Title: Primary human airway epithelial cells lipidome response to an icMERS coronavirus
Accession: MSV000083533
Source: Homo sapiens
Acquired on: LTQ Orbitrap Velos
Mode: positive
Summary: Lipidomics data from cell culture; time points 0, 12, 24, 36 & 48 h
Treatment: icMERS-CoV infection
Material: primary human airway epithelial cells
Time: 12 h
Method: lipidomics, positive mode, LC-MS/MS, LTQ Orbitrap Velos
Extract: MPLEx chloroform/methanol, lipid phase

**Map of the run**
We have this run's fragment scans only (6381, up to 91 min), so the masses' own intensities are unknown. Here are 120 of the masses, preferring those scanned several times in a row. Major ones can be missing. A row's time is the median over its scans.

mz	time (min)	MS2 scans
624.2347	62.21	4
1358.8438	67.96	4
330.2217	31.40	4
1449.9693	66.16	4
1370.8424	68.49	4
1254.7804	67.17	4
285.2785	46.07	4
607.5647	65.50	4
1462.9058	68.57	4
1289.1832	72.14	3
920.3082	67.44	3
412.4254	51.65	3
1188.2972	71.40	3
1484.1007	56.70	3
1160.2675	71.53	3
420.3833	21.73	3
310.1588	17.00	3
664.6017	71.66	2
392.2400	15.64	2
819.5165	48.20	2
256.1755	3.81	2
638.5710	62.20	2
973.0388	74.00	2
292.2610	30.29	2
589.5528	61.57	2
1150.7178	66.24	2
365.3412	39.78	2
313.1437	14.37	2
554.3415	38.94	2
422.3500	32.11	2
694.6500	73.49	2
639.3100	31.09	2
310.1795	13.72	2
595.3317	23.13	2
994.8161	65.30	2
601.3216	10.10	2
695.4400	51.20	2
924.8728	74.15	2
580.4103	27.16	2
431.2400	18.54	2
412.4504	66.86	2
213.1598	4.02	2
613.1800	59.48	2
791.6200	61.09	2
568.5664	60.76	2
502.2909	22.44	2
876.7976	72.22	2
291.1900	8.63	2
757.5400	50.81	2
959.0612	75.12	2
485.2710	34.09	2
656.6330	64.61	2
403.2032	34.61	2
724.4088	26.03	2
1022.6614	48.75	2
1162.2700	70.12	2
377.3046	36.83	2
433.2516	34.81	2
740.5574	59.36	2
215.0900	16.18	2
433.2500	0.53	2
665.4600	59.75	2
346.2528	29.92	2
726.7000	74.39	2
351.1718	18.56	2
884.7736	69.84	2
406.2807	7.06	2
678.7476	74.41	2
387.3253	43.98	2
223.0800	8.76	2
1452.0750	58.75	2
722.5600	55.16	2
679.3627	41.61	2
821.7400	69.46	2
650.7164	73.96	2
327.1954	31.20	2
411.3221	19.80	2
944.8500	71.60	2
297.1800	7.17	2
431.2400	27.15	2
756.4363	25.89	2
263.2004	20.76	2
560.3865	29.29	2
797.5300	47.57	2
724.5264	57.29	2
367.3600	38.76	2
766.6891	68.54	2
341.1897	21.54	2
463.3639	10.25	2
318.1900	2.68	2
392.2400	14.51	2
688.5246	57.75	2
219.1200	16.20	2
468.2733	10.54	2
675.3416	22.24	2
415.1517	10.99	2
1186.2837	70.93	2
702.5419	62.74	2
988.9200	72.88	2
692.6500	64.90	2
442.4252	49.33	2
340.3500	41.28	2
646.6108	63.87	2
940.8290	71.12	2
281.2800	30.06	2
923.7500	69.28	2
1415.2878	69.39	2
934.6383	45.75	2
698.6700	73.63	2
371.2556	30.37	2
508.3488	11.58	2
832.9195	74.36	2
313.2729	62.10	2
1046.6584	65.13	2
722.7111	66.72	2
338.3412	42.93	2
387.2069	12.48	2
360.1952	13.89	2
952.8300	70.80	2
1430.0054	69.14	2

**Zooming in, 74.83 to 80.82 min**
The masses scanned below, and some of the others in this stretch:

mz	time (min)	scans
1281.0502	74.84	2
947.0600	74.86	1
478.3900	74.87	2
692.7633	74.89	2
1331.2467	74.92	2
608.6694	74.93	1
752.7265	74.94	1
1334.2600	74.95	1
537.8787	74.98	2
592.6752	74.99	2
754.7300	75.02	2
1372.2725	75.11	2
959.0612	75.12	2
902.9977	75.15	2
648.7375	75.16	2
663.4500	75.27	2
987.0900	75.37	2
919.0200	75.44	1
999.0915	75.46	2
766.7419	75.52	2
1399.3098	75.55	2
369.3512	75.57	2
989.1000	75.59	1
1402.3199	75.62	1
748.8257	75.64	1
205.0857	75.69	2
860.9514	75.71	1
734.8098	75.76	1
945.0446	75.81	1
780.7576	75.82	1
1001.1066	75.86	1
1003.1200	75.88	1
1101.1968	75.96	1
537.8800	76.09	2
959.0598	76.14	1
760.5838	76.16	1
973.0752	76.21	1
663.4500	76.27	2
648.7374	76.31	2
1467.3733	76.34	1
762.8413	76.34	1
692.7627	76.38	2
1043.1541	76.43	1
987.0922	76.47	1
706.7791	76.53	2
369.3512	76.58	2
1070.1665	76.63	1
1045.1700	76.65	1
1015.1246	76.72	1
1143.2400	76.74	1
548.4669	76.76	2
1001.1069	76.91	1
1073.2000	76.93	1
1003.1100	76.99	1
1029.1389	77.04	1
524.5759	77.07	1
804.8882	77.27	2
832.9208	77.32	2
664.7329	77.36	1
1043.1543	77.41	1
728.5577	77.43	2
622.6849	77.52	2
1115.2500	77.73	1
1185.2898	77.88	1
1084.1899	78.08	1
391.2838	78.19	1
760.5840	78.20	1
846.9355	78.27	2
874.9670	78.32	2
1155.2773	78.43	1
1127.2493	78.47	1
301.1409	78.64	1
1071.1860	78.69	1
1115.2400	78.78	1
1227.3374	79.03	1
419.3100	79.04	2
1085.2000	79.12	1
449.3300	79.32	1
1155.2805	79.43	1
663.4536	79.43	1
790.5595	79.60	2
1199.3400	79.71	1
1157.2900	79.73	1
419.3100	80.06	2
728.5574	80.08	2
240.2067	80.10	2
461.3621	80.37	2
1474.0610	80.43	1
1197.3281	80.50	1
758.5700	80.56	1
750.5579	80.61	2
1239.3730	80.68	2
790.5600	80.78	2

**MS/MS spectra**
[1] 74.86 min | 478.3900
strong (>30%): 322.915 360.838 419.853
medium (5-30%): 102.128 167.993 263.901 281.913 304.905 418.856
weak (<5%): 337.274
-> Tentative composition C29H52NO4+. This scan alone may not settle the call. Some main peaks are unassigned, so the spectrum may be mixed.

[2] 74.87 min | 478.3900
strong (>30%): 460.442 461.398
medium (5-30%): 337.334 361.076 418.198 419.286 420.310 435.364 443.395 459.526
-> Tentative composition C29H52NO4+. This scan alone may not settle the call. Some main peaks are unassigned, so the spectrum may be mixed.

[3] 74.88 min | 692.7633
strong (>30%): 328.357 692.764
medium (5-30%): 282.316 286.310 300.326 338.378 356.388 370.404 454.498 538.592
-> Formula candidates: C47H98NO+ 0.64. Assuming C47H98NO+: fragments: 538.592 C36H76NO+, 454.498 C30H64NO+, 370.404 C24H52NO+, 356.388 C23H50NO+, 338.378 C23H48N+, 328.357 C21H46NO+, 300.326 C19H42NO+, 286.310 C18H40NO+, 282.316 C19H40N+.

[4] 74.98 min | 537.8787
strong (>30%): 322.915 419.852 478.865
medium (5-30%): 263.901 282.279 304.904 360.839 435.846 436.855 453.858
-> Likely inorganic or metal-containing ion.

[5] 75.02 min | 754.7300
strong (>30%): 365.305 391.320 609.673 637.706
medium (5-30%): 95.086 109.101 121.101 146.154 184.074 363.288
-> A weak lead: Cer 47:0;O4, C47H95NO5, [M+H]+. This scan alone may not settle the call.
Annotated peaks: 95.086 C7H11+; 109.101 C8H13+; 121.101 C9H13+; 146.154 C8H20NO+; 363.288 C23H39O3+; 365.305 C23H41O3+; 391.320 C25H43O3+

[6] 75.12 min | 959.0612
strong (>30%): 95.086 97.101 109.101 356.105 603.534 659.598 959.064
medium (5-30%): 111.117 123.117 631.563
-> Low-mass fragments fit 123.117 C9H15+, 111.117 C8H15+, 109.101 C8H13+, 97.101 C7H13+, 95.086 C7H11+.

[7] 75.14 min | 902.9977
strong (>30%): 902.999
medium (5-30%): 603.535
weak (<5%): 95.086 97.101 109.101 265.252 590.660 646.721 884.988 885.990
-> Mass differences fit H2O to 884.988. Low-mass fragments fit 109.101 C8H13+, 97.101 C7H13+, 95.086 C7H11+.

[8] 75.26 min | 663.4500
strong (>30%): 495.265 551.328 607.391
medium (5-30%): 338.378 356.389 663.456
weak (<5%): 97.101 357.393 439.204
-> Tentatively Tris(2,4-di-tert-butylphenyl)phosphate, CC(C)(C)c1ccc(OP(=O)(Oc2ccc(C(C)(C)C)cc2C(C)(C)C)Oc2ccc(C(C)(C)C)cc2C(C)(C)C)c(C(C)(C)C)c1 (C42H63O4P, [M+H]+).
Annotated peaks: 495.265 C30H40O4P+; 551.328 C34H48O4P+; 607.391 C38H56O4P+ loss of C4H8; 663.456 C42H64O4P+ precursor
Structure candidates for C42H63O4P [M+H]+, most likely first: Tris(2,4-di-tert-butylphenyl)phosphate, CC(C)(C)c1ccc(OP(=O)(Oc2ccc(C(C)(C)C)cc2C(C)(C)C)Oc2ccc(C(C)(C)C)cc2C(C)(C)C)c(C(C)(C)C)c1, p=0.65; none of these, p=0.35

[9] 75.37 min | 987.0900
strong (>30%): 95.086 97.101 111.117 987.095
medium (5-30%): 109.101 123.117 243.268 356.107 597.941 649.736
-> Low-mass fragments fit 123.117 C9H15+, 111.117 C8H15+, 109.101 C8H13+, 97.101 C7H13+, 95.086 C7H11+.

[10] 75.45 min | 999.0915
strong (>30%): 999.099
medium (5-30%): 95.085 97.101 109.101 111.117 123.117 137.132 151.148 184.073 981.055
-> Low-mass fragments fit 151.148 C11H19+, 137.132 C10H17+, 123.117 C9H15+, 111.117 C8H15+, 109.101 C8H13+, 97.101 C7H13+, 95.085 C7H11+.

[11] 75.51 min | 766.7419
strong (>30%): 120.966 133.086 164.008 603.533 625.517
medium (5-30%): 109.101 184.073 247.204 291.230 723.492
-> Low-mass fragments fit 109.101 C8H13+.

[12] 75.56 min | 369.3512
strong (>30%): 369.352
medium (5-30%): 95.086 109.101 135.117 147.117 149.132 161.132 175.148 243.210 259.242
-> The ion is C27H45+.
Annotated peaks: 95.086 C7H11+; 109.101 C8H13+; 135.117 C10H15+; 147.117 C11H15+; 149.132 C11H17+; 161.132 C12H17+; 175.148 C13H19+; 243.210 C18H27+; 259.242 C19H31+; 369.352 C27H45+ precursor

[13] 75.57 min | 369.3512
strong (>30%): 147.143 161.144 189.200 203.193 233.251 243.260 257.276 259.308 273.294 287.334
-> The ion is C27H45+. This scan alone may not settle the call. Some main peaks are unassigned, so the spectrum may be mixed.

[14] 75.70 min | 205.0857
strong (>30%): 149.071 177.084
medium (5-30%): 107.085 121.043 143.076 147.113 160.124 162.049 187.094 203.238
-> Low-mass fragments fit 107.085 C8H11+.

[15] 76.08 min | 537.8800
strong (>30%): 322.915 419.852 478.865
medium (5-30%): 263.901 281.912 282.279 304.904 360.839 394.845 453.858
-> Likely inorganic or metal-containing ion.

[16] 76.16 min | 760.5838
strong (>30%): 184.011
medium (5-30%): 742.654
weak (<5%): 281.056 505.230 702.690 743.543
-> Tentative composition C42H83NO8P+. This scan alone may not settle the call.

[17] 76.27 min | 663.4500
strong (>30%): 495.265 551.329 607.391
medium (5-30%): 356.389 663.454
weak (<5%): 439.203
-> Tentatively Tris(2,4-di-tert-butylphenyl)phosphate, CC(C)(C)c1ccc(OP(=O)(Oc2ccc(C(C)(C)C)cc2C(C)(C)C)Oc2ccc(C(C)(C)C)cc2C(C)(C)C)c(C(C)(C)C)c1 (C42H63O4P, [M+H]+).
Annotated peaks: 495.265 C30H40O4P+; 551.329 C34H48O4P+; 607.391 C38H56O4P+ loss of C4H8; 663.454 C42H64O4P+ precursor
Structure candidates for C42H63O4P [M+H]+, most likely first: Tris(2,4-di-tert-butylphenyl)phosphate, CC(C)(C)c1ccc(OP(=O)(Oc2ccc(C(C)(C)C)cc2C(C)(C)C)Oc2ccc(C(C)(C)C)cc2C(C)(C)C)c(C(C)(C)C)c1, p=0.65; none of these, p=0.35

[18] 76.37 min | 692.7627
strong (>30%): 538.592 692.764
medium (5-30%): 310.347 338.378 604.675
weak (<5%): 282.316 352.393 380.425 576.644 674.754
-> Likely inorganic or metal-containing ion. This scan alone may not settle the call.

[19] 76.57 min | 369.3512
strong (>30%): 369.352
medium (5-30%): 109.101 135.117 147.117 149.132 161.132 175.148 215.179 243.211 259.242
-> The ion is C27H45+.
Annotated peaks: 109.101 C8H13+; 135.117 C10H15+; 147.117 C11H15+; 149.132 C11H17+; 161.132 C12H17+; 175.148 C13H19+; 215.179 C16H23+; 243.211 C18H27+; 259.242 C19H31+; 369.352 C27H45+ precursor

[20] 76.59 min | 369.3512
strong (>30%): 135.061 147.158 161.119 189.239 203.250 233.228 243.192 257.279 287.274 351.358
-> The ion is C27H45+. This scan alone may not settle the call. Some main peaks are unassigned, so the spectrum may be mixed.

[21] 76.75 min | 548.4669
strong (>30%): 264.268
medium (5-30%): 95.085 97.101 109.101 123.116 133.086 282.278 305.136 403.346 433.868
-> A weak lead: Cer 34:4;O3, C34H61NO4, [M+H]+.
Annotated peaks: 95.085 C7H11+; 97.101 C7H13+; 109.101 C8H13+; 123.116 C9H15+; 264.268 C18H34N+; 282.278 C18H36NO+; 403.346 C26H45NO2+•

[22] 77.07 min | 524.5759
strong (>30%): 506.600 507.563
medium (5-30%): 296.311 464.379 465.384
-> Tentative composition C35H74NO+.

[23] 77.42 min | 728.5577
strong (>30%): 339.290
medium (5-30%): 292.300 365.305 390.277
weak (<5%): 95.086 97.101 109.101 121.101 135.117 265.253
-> Likely formula C41H78NO7P ([M+H]+, ion C41H79NO7P+). Likely class: Glycerophospholipids.
Annotated peaks: 95.086 C7H11+; 97.101 C7H13+; 109.101 C8H13+; 292.300 C20H38N+; 339.290 C21H39O3+; 365.305 C23H41O3+

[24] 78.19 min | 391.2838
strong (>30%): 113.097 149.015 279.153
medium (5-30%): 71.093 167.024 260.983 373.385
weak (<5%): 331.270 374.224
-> Tentative composition C24H39O4+. Some main peaks are unassigned, so the spectrum may be mixed.

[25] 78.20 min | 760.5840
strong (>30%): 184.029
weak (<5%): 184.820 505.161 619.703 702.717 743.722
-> The ion is C42H83NO8P+.
Annotated peaks: 184.029 C8H9O3P+•

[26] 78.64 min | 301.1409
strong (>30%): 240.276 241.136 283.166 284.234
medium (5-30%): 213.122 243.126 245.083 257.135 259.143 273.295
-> Tentative composition C16H22NaO4+.

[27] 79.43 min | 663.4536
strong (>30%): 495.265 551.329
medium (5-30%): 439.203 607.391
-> [M+H]+, C42H63O4P, O(c1ccc(C(C)(C)C)cc1C(C)(C)C)P(=O)(Oc1ccc(C(C)(C)C)cc1C(C)(C)C)Oc1ccc(C(C)(C)C)cc1C(C)(C)C, Tris(2,4-di-tert-butylphenyl)phosphate [level 2].
Annotated peaks: 439.203 C26H32O4P+; 495.265 C30H40O4P+; 551.329 C34H48O4P+; 607.391 C38H56O4P+ loss of C4H8

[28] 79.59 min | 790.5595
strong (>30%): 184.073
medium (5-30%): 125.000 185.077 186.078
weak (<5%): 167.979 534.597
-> Likely formula C42H80NO10P ([M+H]+, ion C42H81NO10P+).
Annotated peaks: 125.000 C2H6O4P+; 184.073 C5H15NO4P+; 534.597 C37H76N+

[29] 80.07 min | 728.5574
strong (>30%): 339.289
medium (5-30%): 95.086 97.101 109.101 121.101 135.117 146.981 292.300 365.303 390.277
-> Likely formula C41H78NO7P ([M+H]+, ion C41H79NO7P+).
Annotated peaks: 95.086 C7H11+; 97.101 C7H13+; 109.101 C8H13+; 121.101 C9H13+; 135.117 C10H15+; 292.300 C20H38N+; 339.289 C21H39O3+; 365.303 C23H41O3+

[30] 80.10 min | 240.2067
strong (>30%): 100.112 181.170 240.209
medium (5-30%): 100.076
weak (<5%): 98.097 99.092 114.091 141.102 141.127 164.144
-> Formula only (level 4): C13H25N3O, [M+H]+.
Annotated peaks: 100.076 C5H10NO+; 100.112 C6H14N+; 164.144 C11H18N+ loss of C2H8N2O; 181.170 C11H21N2+ loss of C2H5NO; 240.209 C13H26N3O+ precursor

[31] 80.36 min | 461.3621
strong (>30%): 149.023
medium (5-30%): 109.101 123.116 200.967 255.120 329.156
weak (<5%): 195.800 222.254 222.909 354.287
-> Tentative composition C29H49O4+. This scan alone may not settle the call.
Annotated peaks: 109.101 C8H13+; 149.023 C8H5O3+

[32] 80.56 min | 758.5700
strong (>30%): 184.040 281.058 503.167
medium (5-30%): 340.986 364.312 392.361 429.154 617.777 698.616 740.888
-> Tentative composition C42H81NO8P+.

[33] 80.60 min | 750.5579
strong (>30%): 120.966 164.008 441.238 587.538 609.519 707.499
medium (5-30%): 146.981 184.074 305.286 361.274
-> Unassigned.

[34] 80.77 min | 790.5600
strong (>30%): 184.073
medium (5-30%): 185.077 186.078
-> Likely formula C42H80NO10P ([M+H]+, ion C42H81NO10P+). This scan alone may not settle the call.
Annotated peaks: 184.073 C5H15NO4P+

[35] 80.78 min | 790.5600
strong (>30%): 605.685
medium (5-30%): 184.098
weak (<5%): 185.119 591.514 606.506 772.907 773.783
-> Tentative composition C42H81NO10P+. This scan alone may not settle the call.

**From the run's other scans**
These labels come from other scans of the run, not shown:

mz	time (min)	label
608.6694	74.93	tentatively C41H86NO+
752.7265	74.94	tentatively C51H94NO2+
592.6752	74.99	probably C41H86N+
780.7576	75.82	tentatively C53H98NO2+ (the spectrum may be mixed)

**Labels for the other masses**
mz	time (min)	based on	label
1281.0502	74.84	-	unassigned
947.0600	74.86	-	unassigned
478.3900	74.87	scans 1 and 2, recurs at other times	tentatively C29H52NO4+ (the spectrum may be mixed) (perhaps background, or a peak's tail)
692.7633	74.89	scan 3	unassigned
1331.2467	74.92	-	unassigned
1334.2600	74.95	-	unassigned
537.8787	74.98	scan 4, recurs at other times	probably an inorganic or metal-containing ion (perhaps background, or a peak's tail)
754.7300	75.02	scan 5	tentatively Cer 47:0;O4, C47H95NO5 [M+H]+
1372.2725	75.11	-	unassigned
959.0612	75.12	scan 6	unassigned
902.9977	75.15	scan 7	unassigned
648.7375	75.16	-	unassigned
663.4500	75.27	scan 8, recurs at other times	tentatively Tris(2,4-di-tert-butylphenyl)phosphate, C42H63O4P [M+H]+, usually a lab contaminant (perhaps background, or a peak's tail)
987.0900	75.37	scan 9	unassigned
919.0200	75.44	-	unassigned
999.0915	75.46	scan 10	unassigned
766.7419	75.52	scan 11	unassigned
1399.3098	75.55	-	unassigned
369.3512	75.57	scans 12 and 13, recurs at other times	C27H45+ (perhaps background, or a peak's tail)
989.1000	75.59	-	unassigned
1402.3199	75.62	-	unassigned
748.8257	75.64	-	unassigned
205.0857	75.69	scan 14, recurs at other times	unassigned (perhaps background, or a peak's tail)
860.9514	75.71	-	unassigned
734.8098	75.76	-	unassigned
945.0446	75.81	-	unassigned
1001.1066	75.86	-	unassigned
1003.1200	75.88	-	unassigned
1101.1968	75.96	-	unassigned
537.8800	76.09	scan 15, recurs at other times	probably an inorganic or metal-containing ion (perhaps background, or a peak's tail)
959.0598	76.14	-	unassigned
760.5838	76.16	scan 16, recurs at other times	tentatively C42H83NO8P+ (perhaps background, or a peak's tail)
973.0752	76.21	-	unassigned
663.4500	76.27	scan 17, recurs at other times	tentatively Tris(2,4-di-tert-butylphenyl)phosphate, C42H63O4P [M+H]+, usually a lab contaminant (perhaps background, or a peak's tail)
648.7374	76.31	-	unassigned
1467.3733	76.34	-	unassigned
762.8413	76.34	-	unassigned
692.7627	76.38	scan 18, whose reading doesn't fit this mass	unassigned
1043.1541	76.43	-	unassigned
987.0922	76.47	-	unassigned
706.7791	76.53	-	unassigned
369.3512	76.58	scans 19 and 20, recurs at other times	C27H45+ (perhaps background, or a peak's tail)
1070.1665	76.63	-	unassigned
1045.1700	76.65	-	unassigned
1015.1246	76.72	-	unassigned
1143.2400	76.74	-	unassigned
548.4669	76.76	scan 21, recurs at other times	tentatively Cer 34:4;O3, C34H61NO4 [M+H]+ (perhaps background, or a peak's tail)
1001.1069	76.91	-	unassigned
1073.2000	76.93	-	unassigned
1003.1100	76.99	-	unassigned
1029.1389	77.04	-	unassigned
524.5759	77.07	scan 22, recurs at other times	tentatively C35H74NO+ (perhaps background, or a peak's tail)
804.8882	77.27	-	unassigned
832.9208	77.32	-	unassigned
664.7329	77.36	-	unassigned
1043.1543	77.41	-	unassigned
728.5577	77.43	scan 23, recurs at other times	probably C41H78NO7P [M+H]+ (perhaps background, or a peak's tail)
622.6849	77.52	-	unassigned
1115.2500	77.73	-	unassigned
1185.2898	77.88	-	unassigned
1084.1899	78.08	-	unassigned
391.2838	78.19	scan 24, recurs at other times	tentatively C24H39O4+ (the spectrum may be mixed) (perhaps background, or a peak's tail)
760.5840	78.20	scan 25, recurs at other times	C42H83NO8P+ (perhaps background, or a peak's tail)
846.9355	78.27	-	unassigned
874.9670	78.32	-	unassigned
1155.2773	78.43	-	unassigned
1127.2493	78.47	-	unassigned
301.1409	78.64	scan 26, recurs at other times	tentatively C16H22NaO4+ (perhaps background, or a peak's tail)
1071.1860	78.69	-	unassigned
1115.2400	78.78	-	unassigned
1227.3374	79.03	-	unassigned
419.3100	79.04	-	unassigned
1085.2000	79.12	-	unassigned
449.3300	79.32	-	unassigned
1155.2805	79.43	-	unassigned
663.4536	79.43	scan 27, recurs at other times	putatively Tris(2,4-di-tert-butylphenyl)phosphate, C42H63O4P [M+H]+, usually a lab contaminant (perhaps background, or a peak's tail)
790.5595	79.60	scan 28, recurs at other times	probably C42H80NO10P [M+H]+ (perhaps background, or a peak's tail)
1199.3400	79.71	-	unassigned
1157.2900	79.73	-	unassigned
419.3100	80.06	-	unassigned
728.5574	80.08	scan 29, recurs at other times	probably C41H78NO7P [M+H]+ (perhaps background, or a peak's tail)
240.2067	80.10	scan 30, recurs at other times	probably C13H25N3O [M+H]+ (perhaps background, or a peak's tail)
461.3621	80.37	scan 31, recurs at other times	tentatively C29H49O4+ (perhaps background, or a peak's tail)
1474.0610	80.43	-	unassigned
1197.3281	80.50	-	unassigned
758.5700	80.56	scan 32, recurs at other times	tentatively C42H81NO8P+ (perhaps background, or a peak's tail)
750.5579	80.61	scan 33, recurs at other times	unassigned (perhaps background, or a peak's tail)
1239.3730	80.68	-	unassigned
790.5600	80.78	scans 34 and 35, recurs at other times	probably C42H80NO10P [M+H]+ (perhaps background, or a peak's tail)